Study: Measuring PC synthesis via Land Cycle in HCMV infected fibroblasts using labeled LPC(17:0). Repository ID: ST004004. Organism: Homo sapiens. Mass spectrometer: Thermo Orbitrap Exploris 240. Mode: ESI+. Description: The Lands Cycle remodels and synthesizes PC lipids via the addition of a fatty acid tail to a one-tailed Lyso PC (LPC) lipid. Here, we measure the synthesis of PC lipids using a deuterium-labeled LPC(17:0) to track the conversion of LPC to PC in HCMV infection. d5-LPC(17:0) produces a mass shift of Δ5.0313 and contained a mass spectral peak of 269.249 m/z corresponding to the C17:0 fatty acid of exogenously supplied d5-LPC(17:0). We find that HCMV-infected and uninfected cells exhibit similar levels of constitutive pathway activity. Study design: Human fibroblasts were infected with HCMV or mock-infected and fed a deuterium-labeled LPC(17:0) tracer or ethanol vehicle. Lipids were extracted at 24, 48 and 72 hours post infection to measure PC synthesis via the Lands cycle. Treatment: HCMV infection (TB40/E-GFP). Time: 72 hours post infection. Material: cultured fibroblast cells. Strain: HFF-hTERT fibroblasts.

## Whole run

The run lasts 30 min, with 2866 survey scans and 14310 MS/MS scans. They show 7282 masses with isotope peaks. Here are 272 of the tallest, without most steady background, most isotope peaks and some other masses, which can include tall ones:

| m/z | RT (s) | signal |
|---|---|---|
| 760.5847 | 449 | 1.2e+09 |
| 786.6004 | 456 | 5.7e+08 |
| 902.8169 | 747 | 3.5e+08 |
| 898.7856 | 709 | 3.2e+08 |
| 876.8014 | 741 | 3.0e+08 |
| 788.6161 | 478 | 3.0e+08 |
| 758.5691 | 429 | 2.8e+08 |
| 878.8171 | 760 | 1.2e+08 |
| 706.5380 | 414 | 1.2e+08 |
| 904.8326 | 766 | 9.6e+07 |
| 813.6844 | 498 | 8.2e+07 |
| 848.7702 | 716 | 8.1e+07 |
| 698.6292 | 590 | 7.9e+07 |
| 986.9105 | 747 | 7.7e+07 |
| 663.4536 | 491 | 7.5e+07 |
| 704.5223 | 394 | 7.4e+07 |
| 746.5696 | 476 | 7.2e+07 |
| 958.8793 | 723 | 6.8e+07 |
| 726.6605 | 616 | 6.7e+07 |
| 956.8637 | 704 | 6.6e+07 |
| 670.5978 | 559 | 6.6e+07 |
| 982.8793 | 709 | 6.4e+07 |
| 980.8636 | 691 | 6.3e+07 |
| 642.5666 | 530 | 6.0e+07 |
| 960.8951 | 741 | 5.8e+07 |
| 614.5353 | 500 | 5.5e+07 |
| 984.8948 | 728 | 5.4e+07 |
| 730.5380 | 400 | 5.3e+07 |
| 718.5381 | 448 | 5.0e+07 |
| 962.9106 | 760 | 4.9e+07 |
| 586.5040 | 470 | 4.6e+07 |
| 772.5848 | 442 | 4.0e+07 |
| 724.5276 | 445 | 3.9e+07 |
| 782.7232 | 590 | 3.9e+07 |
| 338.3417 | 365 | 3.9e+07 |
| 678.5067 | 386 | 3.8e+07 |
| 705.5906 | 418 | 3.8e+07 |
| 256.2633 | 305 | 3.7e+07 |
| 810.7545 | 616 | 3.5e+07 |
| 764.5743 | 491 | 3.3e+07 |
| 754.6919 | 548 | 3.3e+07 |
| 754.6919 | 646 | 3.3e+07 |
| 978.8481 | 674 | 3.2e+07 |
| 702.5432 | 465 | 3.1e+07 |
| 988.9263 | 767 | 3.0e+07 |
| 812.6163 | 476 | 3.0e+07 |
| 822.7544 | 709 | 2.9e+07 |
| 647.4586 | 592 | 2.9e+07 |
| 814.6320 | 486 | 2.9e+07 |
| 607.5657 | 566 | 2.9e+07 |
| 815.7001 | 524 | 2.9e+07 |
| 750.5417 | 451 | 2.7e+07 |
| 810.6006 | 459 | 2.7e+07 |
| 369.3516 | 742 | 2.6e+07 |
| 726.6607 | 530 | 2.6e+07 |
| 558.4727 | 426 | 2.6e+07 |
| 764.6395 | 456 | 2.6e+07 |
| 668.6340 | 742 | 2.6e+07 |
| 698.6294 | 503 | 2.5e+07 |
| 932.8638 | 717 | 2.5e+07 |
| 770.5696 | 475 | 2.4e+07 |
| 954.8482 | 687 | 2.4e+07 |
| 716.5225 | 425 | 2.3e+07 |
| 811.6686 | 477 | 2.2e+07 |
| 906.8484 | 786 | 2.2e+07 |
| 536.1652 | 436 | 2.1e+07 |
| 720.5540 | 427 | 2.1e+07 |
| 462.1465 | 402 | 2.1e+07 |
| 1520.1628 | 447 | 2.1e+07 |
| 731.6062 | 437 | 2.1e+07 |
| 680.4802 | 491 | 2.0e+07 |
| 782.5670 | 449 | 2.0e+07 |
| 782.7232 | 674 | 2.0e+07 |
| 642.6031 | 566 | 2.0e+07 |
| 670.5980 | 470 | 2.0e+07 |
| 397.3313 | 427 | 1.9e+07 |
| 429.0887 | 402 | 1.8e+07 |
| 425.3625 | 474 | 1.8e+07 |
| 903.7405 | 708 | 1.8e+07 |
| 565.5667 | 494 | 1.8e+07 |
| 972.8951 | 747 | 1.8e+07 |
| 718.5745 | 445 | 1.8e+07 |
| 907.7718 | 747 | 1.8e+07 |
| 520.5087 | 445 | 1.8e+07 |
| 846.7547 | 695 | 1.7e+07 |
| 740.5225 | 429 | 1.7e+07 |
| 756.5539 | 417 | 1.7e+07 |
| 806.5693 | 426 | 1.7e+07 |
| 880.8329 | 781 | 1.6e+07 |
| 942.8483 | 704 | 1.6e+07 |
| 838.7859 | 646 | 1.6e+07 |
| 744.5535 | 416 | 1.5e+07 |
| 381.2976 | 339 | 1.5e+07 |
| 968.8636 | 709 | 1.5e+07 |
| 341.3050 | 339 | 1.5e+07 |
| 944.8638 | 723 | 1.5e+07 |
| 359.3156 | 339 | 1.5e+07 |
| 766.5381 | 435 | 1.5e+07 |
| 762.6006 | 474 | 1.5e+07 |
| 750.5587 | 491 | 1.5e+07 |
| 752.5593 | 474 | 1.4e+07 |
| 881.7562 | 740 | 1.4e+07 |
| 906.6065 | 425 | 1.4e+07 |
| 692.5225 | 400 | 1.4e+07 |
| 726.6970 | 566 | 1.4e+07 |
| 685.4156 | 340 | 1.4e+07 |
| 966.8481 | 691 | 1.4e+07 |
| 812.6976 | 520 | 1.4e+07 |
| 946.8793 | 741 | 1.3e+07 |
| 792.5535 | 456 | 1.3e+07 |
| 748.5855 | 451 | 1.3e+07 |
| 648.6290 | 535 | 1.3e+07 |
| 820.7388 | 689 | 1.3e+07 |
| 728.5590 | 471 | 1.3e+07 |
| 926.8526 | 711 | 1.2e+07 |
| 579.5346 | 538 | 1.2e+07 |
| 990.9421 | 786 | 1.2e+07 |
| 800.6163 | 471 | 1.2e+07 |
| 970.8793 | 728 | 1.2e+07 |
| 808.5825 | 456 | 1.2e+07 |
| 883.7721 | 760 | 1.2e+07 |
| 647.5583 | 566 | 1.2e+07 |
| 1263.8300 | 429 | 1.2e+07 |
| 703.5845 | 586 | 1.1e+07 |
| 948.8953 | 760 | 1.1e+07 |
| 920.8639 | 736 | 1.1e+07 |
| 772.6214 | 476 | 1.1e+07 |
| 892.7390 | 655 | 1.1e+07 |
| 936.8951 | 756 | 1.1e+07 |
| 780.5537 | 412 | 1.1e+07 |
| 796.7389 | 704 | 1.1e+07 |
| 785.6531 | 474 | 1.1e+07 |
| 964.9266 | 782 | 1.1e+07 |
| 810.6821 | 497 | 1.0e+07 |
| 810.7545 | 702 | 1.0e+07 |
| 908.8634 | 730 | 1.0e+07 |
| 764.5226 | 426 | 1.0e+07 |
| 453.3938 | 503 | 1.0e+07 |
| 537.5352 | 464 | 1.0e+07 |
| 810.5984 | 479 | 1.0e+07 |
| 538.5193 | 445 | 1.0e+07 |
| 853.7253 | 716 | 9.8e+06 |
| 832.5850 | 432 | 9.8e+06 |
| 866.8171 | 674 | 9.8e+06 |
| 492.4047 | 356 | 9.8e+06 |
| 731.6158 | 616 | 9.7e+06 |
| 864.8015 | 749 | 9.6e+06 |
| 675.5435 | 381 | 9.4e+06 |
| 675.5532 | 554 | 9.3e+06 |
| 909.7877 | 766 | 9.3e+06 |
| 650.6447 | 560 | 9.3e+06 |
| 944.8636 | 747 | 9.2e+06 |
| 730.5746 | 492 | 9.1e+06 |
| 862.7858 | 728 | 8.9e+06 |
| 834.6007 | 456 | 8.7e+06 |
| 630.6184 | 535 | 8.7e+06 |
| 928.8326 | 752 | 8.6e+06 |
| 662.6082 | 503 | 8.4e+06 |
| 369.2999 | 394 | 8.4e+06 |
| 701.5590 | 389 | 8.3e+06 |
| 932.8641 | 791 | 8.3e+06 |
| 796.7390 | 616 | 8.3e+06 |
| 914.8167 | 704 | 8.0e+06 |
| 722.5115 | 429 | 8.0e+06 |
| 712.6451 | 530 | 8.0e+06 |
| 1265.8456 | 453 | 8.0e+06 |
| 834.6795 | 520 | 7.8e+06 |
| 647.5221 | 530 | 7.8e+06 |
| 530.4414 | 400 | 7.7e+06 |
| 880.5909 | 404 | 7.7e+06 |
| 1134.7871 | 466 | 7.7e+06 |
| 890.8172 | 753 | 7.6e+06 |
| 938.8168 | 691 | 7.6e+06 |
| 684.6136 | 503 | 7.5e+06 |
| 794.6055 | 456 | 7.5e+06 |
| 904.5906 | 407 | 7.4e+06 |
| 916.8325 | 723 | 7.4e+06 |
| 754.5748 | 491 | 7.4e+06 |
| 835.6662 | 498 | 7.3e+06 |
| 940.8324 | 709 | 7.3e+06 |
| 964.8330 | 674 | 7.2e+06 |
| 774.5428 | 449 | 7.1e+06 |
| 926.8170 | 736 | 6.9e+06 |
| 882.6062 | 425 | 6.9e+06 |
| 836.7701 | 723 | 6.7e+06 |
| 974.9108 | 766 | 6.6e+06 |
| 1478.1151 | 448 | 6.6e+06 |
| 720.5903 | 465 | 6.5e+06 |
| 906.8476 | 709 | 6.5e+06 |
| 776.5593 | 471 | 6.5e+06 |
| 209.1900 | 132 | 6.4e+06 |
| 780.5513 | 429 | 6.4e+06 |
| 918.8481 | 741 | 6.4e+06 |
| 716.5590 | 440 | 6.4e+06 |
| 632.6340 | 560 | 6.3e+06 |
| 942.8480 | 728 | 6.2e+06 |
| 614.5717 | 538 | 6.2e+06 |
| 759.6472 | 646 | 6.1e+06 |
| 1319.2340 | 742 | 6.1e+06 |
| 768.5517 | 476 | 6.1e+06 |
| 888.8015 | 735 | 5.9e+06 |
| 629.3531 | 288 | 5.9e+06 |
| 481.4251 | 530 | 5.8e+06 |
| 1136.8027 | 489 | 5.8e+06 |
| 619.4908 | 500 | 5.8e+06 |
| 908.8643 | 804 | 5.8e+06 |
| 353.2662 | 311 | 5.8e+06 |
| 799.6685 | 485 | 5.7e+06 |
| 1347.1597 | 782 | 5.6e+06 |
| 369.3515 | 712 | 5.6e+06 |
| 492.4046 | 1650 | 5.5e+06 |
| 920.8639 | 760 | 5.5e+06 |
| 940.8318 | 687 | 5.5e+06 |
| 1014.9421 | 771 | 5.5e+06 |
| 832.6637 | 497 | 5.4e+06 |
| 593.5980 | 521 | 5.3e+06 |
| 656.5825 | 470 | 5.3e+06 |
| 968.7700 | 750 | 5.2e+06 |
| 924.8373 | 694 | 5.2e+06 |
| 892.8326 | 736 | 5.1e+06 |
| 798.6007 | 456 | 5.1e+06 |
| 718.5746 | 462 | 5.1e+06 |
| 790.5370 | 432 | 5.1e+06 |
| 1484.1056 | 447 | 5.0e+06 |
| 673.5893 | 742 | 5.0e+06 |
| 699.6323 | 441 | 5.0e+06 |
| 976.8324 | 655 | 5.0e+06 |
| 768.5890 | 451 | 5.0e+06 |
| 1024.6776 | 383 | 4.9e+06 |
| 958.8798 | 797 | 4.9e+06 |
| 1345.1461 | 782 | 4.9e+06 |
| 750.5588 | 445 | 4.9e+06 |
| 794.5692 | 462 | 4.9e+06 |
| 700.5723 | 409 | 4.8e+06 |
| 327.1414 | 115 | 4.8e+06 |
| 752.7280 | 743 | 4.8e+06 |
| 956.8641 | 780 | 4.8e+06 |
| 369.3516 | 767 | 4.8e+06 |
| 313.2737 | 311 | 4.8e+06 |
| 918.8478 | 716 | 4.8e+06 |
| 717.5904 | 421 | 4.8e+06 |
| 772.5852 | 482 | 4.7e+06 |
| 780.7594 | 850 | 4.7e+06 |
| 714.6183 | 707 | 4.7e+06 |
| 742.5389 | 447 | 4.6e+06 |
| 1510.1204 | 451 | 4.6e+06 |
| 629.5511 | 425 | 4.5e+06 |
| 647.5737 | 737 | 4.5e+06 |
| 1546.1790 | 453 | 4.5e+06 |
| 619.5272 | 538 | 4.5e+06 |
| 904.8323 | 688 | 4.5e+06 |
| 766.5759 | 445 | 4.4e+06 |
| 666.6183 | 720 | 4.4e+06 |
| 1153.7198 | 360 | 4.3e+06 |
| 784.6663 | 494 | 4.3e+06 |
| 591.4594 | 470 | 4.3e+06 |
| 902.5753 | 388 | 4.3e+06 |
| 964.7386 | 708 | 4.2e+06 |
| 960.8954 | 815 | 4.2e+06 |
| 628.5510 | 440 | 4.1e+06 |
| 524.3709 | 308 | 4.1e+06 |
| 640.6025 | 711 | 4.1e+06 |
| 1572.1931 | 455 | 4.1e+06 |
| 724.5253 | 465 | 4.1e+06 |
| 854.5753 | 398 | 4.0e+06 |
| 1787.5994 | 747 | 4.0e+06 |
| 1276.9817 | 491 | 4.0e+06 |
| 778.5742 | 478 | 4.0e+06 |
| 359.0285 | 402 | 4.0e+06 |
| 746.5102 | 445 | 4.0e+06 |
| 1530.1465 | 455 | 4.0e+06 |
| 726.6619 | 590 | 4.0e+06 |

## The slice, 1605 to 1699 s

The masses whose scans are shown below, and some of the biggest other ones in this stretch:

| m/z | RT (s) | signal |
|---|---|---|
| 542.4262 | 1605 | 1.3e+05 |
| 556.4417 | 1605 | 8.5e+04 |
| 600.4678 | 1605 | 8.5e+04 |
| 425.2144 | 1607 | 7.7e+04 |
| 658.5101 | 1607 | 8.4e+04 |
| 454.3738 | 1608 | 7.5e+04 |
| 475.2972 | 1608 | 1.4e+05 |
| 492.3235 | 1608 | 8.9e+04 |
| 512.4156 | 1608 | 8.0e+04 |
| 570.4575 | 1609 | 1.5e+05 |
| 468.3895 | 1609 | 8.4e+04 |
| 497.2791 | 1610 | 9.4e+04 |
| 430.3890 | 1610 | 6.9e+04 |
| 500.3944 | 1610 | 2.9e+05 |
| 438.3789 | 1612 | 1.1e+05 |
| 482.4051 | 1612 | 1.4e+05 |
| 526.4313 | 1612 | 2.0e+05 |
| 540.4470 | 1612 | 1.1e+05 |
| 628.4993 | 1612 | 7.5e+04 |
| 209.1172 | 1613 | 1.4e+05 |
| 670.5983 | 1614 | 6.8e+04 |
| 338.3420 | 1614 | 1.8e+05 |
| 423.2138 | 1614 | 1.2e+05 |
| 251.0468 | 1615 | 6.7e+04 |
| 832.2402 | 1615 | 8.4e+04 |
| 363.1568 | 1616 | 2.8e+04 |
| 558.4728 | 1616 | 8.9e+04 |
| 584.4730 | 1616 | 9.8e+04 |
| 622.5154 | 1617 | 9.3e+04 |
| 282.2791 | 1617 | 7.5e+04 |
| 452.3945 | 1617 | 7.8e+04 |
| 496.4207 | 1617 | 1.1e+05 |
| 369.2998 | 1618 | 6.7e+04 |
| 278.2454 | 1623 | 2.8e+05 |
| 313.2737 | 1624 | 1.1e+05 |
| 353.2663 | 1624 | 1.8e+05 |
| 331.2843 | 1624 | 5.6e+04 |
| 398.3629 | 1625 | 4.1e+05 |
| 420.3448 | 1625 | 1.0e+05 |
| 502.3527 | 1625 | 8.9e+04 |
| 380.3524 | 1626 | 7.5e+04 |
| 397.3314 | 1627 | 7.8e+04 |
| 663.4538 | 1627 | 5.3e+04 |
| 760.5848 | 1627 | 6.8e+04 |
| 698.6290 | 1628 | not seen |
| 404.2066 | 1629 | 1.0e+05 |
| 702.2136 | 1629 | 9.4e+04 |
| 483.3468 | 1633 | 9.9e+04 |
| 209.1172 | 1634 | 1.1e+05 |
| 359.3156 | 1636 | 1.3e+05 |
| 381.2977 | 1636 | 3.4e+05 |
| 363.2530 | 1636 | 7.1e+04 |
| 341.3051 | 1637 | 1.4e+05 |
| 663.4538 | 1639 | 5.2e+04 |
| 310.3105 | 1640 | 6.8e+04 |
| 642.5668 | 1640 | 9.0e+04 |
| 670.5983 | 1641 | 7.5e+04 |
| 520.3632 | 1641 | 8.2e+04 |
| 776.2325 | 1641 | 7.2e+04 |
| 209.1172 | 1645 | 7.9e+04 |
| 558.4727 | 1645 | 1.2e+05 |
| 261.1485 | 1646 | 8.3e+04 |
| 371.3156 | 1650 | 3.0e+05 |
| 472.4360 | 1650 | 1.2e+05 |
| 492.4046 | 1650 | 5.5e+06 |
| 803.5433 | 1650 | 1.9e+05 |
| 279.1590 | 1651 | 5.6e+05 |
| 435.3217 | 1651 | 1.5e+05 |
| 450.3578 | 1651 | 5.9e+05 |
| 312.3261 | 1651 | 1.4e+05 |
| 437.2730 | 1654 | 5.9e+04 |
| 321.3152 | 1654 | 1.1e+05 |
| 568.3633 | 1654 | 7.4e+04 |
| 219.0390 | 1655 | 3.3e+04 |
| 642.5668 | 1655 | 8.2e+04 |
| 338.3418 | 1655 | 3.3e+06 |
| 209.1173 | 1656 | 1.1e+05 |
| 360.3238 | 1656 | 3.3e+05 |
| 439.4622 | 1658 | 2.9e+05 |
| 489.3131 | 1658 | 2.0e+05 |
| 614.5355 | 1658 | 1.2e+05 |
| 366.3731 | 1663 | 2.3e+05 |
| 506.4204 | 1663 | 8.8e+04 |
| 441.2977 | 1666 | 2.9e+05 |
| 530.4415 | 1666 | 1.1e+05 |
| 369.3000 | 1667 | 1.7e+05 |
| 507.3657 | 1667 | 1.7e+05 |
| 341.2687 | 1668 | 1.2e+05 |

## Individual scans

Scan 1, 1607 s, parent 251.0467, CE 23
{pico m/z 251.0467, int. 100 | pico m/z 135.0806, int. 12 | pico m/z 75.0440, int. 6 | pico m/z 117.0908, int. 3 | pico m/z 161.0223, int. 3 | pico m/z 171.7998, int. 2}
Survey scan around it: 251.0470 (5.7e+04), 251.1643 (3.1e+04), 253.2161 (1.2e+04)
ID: Tentative formulas, best first: C12H12O4P+, score 0.50.

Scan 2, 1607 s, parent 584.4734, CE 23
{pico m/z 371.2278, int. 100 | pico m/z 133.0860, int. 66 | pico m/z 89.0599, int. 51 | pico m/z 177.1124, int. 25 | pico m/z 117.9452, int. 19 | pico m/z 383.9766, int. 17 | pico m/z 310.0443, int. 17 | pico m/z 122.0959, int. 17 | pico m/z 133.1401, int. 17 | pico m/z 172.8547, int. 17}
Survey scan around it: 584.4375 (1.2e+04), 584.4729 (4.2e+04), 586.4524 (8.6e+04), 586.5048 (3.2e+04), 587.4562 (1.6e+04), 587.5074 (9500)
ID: Likely formula C30H62O9 ([M+NH4]+, ion C30H66NO9+). (p = 0.80).
Fragment ions: 89.0599: C4H9O2+ | 133.0860: C6H13O3+ | 177.1124: C8H17O4+ | 371.2278: C16H35O9+
Candidates for C30H62O9 [M+NH4]+, with the chance of each: CCCCCCCCCCCCCCOCCOCCOCCOCCOCCOCCOCCOCCO, p=45% | CCCCCCCCCCCCC(C)OCCOCCOCCOCCOCCOCCOCCOCCO (in silico), p=3% | other, p=52%

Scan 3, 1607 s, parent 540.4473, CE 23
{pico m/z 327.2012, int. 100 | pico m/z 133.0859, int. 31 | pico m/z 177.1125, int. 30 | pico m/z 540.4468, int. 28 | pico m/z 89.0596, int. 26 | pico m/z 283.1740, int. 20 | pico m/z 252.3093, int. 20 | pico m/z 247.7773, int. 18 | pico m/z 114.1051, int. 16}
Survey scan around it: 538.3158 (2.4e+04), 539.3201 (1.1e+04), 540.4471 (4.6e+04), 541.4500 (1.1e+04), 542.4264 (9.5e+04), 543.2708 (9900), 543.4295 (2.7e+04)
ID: Tentatively CCCCCCCCCCCCCCOCCOCCOCCOCCOCCOCCOCCO or a related isomer (C28H58O8, [M+NH4]+). (p = 0.51). Class: Organooxygen compounds.
Fragment ions: 327.2012: C14H31O8+ | 540.4468: precursor
Candidates for C28H58O8 [M+NH4]+, with the chance of each: CCCCCCCCCCCCCCOCCOCCOCCOCCOCCOCCOCCO, p=44% | other, p=56%

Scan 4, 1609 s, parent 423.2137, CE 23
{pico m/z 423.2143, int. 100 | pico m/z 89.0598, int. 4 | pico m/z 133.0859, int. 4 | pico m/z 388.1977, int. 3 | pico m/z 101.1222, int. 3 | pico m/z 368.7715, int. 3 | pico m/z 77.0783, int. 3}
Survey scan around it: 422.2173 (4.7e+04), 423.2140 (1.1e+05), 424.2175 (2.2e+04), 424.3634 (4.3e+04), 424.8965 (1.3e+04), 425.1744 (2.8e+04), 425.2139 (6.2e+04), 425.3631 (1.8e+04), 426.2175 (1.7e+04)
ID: Best ion formula, uncertain: C24H32NaO5+. Another ion of the same compound would help confirm this.

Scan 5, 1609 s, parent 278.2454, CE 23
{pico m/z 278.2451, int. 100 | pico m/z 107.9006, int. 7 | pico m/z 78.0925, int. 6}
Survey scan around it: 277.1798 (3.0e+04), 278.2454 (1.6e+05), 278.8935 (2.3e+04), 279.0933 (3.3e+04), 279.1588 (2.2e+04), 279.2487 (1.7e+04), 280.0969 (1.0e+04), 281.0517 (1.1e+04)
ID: Best ion formula, uncertain: C16H33NNaO+. Another ion of the same compound would help confirm this.

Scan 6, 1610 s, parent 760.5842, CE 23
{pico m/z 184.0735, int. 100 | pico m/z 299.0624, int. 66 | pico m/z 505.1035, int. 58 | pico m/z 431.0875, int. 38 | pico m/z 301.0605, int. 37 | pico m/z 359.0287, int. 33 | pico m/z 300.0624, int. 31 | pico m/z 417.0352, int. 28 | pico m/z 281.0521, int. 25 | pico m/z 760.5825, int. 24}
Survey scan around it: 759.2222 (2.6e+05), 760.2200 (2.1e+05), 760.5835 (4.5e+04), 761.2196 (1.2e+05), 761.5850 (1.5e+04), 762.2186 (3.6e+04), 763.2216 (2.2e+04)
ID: Unassigned. The spectrum may be mixed.

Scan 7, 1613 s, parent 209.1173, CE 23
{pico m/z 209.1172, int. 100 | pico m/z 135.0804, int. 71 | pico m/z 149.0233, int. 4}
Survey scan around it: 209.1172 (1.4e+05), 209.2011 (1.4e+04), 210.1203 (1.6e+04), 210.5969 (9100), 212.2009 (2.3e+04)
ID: The ion is C12H17O3+. (p = 0.96).
Fragment ions: 135.0804: C9H11O+ | 209.1172: precursor

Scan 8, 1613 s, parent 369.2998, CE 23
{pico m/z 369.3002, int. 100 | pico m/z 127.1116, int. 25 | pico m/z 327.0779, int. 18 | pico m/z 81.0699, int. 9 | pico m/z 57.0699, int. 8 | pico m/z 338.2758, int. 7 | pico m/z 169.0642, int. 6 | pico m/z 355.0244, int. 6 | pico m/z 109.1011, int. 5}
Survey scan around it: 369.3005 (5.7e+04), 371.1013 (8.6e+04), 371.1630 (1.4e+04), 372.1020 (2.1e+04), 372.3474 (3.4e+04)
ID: The ion is C22H41O4+. (p = 0.98).
Fragment ions: 57.0699: C4H9+ | 81.0699: C6H9+ | 109.1011: C8H13+ | 127.1116: C8H15O+ | 369.3002: precursor

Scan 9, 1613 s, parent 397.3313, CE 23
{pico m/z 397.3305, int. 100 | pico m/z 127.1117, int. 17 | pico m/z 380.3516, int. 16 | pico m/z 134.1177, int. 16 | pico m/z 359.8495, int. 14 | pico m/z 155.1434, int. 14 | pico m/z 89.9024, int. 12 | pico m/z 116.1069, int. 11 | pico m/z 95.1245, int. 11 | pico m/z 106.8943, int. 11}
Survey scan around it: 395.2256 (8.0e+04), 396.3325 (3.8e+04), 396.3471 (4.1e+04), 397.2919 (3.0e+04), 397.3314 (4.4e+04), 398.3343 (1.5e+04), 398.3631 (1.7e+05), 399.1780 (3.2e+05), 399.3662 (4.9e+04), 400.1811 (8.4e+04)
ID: The ion is C24H45O4+. This scan alone may not settle the call.

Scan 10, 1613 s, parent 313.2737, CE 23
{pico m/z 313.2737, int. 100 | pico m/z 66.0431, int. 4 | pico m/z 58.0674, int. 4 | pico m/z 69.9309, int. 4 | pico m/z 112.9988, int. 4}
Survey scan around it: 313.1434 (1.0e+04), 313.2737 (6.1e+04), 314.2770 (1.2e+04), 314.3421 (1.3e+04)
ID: Best ion formula, uncertain: C19H37O3+. This scan alone may not settle the call.

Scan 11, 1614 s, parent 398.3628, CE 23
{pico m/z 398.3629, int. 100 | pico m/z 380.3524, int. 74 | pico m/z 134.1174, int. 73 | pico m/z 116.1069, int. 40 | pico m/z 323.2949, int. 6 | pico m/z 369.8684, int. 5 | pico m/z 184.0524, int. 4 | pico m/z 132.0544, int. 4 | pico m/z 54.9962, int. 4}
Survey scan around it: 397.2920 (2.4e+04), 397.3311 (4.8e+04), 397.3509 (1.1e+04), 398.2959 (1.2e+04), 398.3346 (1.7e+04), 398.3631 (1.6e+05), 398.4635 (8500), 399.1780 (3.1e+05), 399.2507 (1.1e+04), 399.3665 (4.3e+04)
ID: A weak lead: FA 18:1 amide of diisopropanolamine, C24H47NO3, [M+H]+. (p = 0.62).
Fragment ions: 116.1069: C6H14NO+ | 134.1174: C6H16NO2+ | 323.2949: C21H39O2+ | 380.3524: C24H46NO2+ | 398.3629: precursor

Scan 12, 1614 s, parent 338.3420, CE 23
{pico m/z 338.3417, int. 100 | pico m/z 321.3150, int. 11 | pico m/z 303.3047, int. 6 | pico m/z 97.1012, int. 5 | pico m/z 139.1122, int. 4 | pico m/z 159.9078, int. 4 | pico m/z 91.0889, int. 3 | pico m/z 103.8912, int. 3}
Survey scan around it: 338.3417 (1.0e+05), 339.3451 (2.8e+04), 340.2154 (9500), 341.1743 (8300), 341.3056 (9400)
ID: The ion is C22H44NO+. (p = 0.99).
Fragment ions: 97.1012: C7H13+ | 139.1122: C9H15O+ | 303.3047: C22H39+ | 321.3150: C22H41O+ | 338.3417: precursor

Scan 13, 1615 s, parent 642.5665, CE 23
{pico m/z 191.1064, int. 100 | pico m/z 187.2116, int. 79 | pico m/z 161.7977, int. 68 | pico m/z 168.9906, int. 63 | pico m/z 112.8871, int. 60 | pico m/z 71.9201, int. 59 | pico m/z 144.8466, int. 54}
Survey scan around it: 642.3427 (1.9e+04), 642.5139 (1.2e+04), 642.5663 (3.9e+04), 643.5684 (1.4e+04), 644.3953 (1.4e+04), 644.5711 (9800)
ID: Best ion formula, uncertain: C38H76NO6+. This scan alone may not settle the call. Some main peaks are unassigned, so the spectrum may be mixed.

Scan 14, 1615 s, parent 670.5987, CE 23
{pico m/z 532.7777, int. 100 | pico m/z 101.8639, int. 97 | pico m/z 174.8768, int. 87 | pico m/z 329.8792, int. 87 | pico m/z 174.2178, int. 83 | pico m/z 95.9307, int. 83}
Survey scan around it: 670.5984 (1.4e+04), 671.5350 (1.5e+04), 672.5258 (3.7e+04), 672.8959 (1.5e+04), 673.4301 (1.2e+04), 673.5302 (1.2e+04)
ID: Likely inorganic or metal-containing ion. (p = 0.65)

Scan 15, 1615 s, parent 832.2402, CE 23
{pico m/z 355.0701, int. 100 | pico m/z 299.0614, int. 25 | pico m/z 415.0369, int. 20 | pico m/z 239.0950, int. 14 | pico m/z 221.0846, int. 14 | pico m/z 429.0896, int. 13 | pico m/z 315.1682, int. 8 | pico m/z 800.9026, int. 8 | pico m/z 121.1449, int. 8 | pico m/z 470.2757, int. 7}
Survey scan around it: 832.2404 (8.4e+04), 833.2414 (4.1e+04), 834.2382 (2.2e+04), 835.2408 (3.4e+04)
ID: Likely siloxane background ion. (p = 0.95)

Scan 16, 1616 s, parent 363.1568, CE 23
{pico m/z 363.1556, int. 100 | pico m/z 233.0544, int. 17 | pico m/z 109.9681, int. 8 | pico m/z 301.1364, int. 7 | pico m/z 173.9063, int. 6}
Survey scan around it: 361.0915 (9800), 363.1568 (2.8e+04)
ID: Best ion formula, uncertain: C21H24NaO4+. Another ion of the same compound would help confirm this.

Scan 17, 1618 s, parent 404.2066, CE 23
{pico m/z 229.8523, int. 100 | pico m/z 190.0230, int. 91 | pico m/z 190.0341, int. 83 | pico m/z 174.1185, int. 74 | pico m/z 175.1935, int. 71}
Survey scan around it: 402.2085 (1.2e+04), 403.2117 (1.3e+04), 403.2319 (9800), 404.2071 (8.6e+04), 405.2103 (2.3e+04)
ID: Best ion formula, uncertain: C22H30NO6+. This scan alone may not settle the call. Some main peaks are unassigned, so the spectrum may be mixed.

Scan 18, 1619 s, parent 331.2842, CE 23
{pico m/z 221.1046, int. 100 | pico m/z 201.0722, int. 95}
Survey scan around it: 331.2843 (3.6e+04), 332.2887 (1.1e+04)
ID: Best ion formula, uncertain: C19H39O4+. Another ion of the same compound would help confirm this.

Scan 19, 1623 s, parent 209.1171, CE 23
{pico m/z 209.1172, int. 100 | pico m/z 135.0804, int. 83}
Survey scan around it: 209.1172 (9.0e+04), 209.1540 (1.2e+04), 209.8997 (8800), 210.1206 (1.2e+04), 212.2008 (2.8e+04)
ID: The ion is C12H17O3+. (p = 0.98).
Fragment ions: 135.0804: C9H11O+ | 209.1172: precursor

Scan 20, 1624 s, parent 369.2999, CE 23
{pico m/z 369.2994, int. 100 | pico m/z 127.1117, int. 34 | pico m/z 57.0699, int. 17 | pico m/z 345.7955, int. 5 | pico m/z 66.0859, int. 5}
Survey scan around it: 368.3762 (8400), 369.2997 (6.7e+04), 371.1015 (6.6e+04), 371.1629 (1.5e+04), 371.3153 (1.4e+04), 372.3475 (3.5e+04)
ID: The ion is C22H41O4+. (p = 0.97). Class: Fatty Acyls.
Fragment ions: 57.0699: C4H9+ | 127.1117: C8H15O+ | 369.2994: precursor
Candidates for C22H40O4 [M+H]+, with the chance of each: [2-(2-methylheptanoyloxy)cyclohexyl] 2-methylheptanoate, CCCCCC(C)C(=O)OC1CCCCC1OC(=O)C(C)CCCCC, p=14% | [2-(2-ethylhexanoyloxy)cyclohexyl] 2-ethylhexanoate, CCCCC(CC)C(=O)OC1CCCCC1OC(=O)C(CC)CCCC, p=9% | [(1R,2R)-2-octanoyloxycyclohexyl] octanoate, CCCCCCCC(=O)OC1CCCCC1OC(=O)CCCCCCC, p=6% | other, p=71%

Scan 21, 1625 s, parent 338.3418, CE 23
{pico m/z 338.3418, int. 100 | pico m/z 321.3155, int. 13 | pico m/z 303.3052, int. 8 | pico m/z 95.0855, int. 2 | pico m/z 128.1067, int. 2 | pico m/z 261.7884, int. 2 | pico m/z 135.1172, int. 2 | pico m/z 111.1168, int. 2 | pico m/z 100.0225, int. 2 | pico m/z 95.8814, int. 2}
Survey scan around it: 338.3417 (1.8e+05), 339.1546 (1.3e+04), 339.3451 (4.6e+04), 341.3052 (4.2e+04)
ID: Likely formula C22H43NO ([M+H]+, ion C22H44NO+). (p = 0.84).
Fragment ions: 95.0855: C7H11+ | 111.1168: C8H15+ | 128.1067: C7H14NO+ | 135.1172: C10H15+ | 303.3052: C22H39+ | 321.3155: C22H41O+ | 338.3418: precursor

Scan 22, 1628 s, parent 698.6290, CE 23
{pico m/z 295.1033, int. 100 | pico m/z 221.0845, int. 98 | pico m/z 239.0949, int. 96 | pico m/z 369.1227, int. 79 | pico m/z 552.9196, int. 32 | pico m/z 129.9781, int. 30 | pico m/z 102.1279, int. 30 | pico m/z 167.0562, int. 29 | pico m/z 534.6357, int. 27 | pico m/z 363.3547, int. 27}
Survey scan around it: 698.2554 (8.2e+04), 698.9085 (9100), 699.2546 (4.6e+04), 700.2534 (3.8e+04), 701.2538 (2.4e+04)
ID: Unassigned.

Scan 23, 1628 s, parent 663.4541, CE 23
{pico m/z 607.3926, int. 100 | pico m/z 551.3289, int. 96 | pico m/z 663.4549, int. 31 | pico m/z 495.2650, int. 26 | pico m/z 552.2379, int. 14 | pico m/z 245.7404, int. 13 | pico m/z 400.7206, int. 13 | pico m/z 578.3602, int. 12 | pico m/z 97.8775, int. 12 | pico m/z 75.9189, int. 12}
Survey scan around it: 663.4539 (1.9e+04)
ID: Likely Tris(2,4-di-tert-butylphenyl)phosphate, CC(C)(C)c1ccc(OP(=O)(Oc2ccc(C(C)(C)C)cc2C(C)(C)C)Oc2ccc(C(C)(C)C)cc2C(C)(C)C)c(C(C)(C)C)c1 (C42H63O4P, [M+H]+).

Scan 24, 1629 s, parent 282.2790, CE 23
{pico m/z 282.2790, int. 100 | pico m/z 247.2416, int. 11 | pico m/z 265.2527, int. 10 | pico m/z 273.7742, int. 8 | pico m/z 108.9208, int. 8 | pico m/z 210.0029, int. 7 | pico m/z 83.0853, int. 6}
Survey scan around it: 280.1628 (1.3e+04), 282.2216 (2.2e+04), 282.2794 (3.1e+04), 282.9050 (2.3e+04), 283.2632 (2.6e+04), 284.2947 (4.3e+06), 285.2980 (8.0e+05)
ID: The ion is C18H36NO+. (p = 0.98).
Fragment ions: 83.0853: C6H11+ | 247.2416: C18H31+ | 265.2527: C18H33O+ | 282.2790: precursor

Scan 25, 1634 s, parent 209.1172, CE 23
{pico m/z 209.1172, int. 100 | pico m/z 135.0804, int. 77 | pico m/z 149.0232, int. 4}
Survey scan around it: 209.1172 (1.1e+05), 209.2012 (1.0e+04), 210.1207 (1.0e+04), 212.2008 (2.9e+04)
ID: The ion is C12H17O3+. (p = 0.98).
Fragment ions: 135.0804: C9H11O+ | 209.1172: precursor

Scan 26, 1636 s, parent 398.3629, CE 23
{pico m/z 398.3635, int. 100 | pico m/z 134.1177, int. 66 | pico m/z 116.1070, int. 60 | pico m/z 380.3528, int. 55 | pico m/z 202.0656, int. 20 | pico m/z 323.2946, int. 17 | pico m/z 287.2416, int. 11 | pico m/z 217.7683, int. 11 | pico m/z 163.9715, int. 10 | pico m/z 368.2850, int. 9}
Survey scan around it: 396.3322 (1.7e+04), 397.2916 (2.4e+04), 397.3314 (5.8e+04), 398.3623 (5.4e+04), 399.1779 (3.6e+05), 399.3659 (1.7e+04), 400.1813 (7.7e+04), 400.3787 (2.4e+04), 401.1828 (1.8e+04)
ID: Likely formula C24H47NO3 ([M+H]+, ion C24H48NO3+). (p = 0.94).
Fragment ions: 116.1070: C6H14NO+ | 134.1177: C6H16NO2+ | 323.2946: C21H39O2+ | 380.3528: C24H46NO2+ | 398.3635: precursor

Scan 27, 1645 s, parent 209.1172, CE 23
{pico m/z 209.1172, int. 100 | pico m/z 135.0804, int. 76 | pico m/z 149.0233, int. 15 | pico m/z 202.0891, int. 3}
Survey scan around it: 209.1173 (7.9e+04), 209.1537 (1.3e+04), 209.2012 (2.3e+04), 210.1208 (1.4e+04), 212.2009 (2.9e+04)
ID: The ion is C12H17O3+. (p = 0.96).
Fragment ions: 135.0804: C9H11O+ | 209.1172: precursor

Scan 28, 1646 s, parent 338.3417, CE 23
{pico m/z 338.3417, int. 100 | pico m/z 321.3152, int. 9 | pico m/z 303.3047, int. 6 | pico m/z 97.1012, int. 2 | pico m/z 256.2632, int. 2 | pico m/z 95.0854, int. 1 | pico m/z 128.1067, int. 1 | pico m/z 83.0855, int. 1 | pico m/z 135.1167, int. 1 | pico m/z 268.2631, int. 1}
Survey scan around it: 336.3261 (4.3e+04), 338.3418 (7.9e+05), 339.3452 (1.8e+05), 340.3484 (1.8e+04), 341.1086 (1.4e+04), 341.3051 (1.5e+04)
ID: Likely formula C22H43NO ([M+H]+, ion C22H44NO+). (p = 0.99).
Fragment ions: 83.0855: C6H11+ | 95.0854: C7H11+ | 97.1012: C7H13+ | 128.1067: C7H14NO+ | 135.1167: C10H15+ | 256.2632: C16H34NO+ | 268.2631: C17H34NO+ | 303.3047: C22H39+ | 321.3152: C22H41O+ | 338.3417: precursor

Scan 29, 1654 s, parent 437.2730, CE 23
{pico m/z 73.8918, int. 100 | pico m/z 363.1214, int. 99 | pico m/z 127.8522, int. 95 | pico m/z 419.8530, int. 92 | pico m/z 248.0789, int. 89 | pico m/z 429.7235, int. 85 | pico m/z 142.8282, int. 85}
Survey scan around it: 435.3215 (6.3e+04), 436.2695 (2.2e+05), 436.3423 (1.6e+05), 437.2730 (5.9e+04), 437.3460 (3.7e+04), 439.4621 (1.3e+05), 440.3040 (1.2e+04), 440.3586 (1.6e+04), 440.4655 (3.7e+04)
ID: Best ion formula, uncertain: C24H38NO6+. What was isolated is the M+1 isotope of that ion.

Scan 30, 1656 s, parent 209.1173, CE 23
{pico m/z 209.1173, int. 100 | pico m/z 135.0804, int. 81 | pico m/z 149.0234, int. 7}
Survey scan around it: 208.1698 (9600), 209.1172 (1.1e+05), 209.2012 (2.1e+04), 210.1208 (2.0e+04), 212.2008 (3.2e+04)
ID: The ion is C12H17O3+. (p = 0.98).
Fragment ions: 135.0804: C9H11O+ | 209.1173: precursor

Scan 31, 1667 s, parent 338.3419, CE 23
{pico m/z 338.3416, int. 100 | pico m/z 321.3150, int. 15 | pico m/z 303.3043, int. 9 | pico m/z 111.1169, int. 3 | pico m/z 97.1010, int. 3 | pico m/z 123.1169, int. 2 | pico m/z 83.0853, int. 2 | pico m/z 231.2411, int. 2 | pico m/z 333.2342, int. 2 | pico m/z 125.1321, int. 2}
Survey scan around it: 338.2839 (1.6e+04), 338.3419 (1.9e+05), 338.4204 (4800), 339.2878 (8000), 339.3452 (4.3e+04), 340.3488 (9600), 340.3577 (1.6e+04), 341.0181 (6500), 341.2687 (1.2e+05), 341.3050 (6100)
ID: The ion is C22H44NO+. (p = 1.00).
Fragment ions: 83.0853: C6H11+ | 97.1010: C7H13+ | 111.1169: C8H15+ | 123.1169: C9H15+ | 125.1321: C9H17+ | 303.3043: C22H39+ | 321.3150: C22H41O+ | 338.3416: precursor

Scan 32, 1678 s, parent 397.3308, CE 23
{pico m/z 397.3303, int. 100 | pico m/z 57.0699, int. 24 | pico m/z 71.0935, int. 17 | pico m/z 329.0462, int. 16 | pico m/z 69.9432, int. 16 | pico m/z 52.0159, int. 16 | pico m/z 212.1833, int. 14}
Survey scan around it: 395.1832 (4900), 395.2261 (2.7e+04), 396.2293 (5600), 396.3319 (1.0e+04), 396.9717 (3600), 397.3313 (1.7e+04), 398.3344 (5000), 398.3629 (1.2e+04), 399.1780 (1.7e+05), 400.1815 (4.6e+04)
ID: Best ion formula, uncertain: C24H45O4+. This scan alone may not settle the call.

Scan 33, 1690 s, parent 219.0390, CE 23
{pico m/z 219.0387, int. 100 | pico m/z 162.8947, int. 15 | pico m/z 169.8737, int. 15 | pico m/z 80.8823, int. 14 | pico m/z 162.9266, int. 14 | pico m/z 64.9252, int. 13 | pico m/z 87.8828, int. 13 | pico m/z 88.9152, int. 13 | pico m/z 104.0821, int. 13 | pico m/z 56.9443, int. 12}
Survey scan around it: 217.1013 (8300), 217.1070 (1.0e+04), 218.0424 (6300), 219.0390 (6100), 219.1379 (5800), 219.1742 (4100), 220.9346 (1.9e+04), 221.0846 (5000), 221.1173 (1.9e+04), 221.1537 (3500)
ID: Likely inorganic or metal-containing ion. (p = 0.65) The spectrum may be mixed.

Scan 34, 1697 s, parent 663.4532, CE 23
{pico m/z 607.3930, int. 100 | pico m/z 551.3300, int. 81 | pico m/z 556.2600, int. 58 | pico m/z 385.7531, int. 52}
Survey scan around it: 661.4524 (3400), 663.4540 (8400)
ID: Best ion formula, uncertain: C42H64O4P+.

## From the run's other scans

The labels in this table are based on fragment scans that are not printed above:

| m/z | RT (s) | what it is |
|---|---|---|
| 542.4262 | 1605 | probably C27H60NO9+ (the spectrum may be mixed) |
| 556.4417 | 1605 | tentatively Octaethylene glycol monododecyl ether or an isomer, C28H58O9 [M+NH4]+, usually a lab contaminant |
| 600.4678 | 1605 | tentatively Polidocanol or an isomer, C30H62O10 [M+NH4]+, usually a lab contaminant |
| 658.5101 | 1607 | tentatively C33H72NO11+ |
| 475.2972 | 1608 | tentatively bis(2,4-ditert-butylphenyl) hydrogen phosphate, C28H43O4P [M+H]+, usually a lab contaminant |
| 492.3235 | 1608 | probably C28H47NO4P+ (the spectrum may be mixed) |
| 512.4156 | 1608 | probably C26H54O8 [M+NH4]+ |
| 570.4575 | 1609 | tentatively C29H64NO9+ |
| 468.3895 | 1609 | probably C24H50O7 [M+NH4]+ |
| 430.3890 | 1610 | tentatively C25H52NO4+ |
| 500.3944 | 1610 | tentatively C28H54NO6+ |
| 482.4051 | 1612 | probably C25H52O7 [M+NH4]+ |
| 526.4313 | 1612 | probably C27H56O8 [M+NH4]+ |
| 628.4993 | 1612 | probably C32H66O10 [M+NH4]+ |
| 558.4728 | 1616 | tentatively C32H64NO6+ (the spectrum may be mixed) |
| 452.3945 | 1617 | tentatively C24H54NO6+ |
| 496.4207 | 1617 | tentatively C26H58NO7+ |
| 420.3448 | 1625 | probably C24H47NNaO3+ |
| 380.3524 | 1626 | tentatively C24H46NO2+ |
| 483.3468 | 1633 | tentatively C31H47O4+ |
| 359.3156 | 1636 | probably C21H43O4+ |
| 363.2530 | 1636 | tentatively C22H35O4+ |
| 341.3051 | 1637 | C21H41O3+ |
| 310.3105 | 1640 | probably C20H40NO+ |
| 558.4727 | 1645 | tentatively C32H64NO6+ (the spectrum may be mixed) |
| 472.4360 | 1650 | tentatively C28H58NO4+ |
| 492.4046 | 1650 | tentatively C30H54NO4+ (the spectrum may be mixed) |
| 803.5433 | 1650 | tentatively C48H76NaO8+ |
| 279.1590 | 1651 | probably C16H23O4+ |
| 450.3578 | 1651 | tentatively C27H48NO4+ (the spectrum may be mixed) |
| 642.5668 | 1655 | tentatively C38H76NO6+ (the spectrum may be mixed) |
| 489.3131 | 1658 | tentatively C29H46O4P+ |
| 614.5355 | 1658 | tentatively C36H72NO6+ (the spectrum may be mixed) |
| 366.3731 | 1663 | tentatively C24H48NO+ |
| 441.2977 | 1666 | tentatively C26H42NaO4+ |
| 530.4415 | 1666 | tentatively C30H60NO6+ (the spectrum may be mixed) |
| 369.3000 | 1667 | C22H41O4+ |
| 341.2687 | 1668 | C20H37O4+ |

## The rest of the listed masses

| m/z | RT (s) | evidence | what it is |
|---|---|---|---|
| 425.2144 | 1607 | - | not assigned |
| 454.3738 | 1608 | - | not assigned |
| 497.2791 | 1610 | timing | probably [M+Na]+ of the molecule that gives 475.2972 (C28H43O4P), usually a lab contaminant |
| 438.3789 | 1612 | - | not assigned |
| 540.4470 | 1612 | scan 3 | tentatively CCCCCCCCCCCCCCOCCOCCOCCOCCOCCOCCOCCO or an isomer, C28H58O8 [M+NH4]+, usually a lab contaminant |
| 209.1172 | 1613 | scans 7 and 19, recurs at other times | C12H17O3+ (perhaps background, or a peak's tail) |
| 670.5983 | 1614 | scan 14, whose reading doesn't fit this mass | not assigned |
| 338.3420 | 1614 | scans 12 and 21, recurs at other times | probably C22H43NO [M+H]+ (perhaps background, or a peak's tail) |
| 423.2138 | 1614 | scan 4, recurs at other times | tentatively C24H32NaO5+ (perhaps background, or a peak's tail) |
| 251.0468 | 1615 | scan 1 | not assigned |
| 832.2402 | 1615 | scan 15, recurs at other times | probably a siloxane background ion (perhaps background, or a peak's tail) |
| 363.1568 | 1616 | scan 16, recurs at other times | tentatively C21H24NaO4+ (perhaps background, or a peak's tail) |
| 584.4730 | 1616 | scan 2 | probably C30H62O9 [M+NH4]+ |
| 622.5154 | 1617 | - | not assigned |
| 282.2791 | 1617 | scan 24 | C18H36NO+ |
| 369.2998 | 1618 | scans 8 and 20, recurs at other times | C22H41O4+ (perhaps background, or a peak's tail) |
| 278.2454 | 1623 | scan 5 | tentatively C16H33NNaO+ |
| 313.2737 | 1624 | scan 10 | tentatively C19H37O3+ |
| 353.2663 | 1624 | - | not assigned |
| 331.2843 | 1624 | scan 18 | tentatively C19H39O4+ |
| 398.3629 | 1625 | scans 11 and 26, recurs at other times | tentatively FA 18:1 amide of diisopropanolamine, C24H47NO3 [M+H]+, usually a lab contaminant (perhaps background, or a peak's tail) |
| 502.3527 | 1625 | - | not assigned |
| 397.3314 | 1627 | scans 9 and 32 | probably C24H45O4+ |
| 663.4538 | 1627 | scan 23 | likely Tris(2,4-di-tert-butylphenyl)phosphate, C42H63O4P [M+H]+, usually a lab contaminant |
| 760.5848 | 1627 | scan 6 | not assigned |
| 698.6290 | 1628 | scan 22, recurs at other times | not assigned (perhaps background, or a peak's tail) |
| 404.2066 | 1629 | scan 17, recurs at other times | tentatively C22H30NO6+ (the spectrum may be mixed) (perhaps background, or a peak's tail) |
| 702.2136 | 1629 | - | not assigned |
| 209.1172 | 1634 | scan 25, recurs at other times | C12H17O3+ (perhaps background, or a peak's tail) |
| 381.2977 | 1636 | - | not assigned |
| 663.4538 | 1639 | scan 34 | tentatively C42H64O4P+ |
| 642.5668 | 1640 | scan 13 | tentatively C38H76NO6+ (the spectrum may be mixed) |
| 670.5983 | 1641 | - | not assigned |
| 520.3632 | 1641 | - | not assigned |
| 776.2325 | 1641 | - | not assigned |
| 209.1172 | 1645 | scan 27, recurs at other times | C12H17O3+ (perhaps background, or a peak's tail) |
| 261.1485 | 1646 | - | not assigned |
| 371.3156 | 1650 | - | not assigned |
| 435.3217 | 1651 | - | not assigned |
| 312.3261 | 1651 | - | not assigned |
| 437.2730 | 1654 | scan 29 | perhaps an isotope peak of C24H38NO6+ |
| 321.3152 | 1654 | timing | probably [M+H-NH3]+ of the molecule that gives 338.3418 (C22H43NO) |
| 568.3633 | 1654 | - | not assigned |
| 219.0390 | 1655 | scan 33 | probably an inorganic or metal-containing ion |
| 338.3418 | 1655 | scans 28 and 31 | probably C22H43NO [M+H]+ |
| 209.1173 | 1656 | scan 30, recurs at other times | C12H17O3+ (perhaps background, or a peak's tail) |
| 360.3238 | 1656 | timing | probably [M+Na]+ of the molecule that gives 338.3418 (C22H43NO) |
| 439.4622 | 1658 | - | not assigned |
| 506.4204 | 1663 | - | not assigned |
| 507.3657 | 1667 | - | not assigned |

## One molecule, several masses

- At 1608 s, 2 masses probably come from one molecule, tentatively bis(2,4-ditert-butylphenyl) hydrogen phosphate (C28H43O4P), usually a lab contaminant: 475.2972 [M+H]+ and 497.2791 [M+Na]+.
- At 1655 s, 3 masses probably come from one molecule, C22H43NO: 338.3418 [M+H]+, 360.3238 [M+Na]+ and 321.3152 [M+H-NH3]+.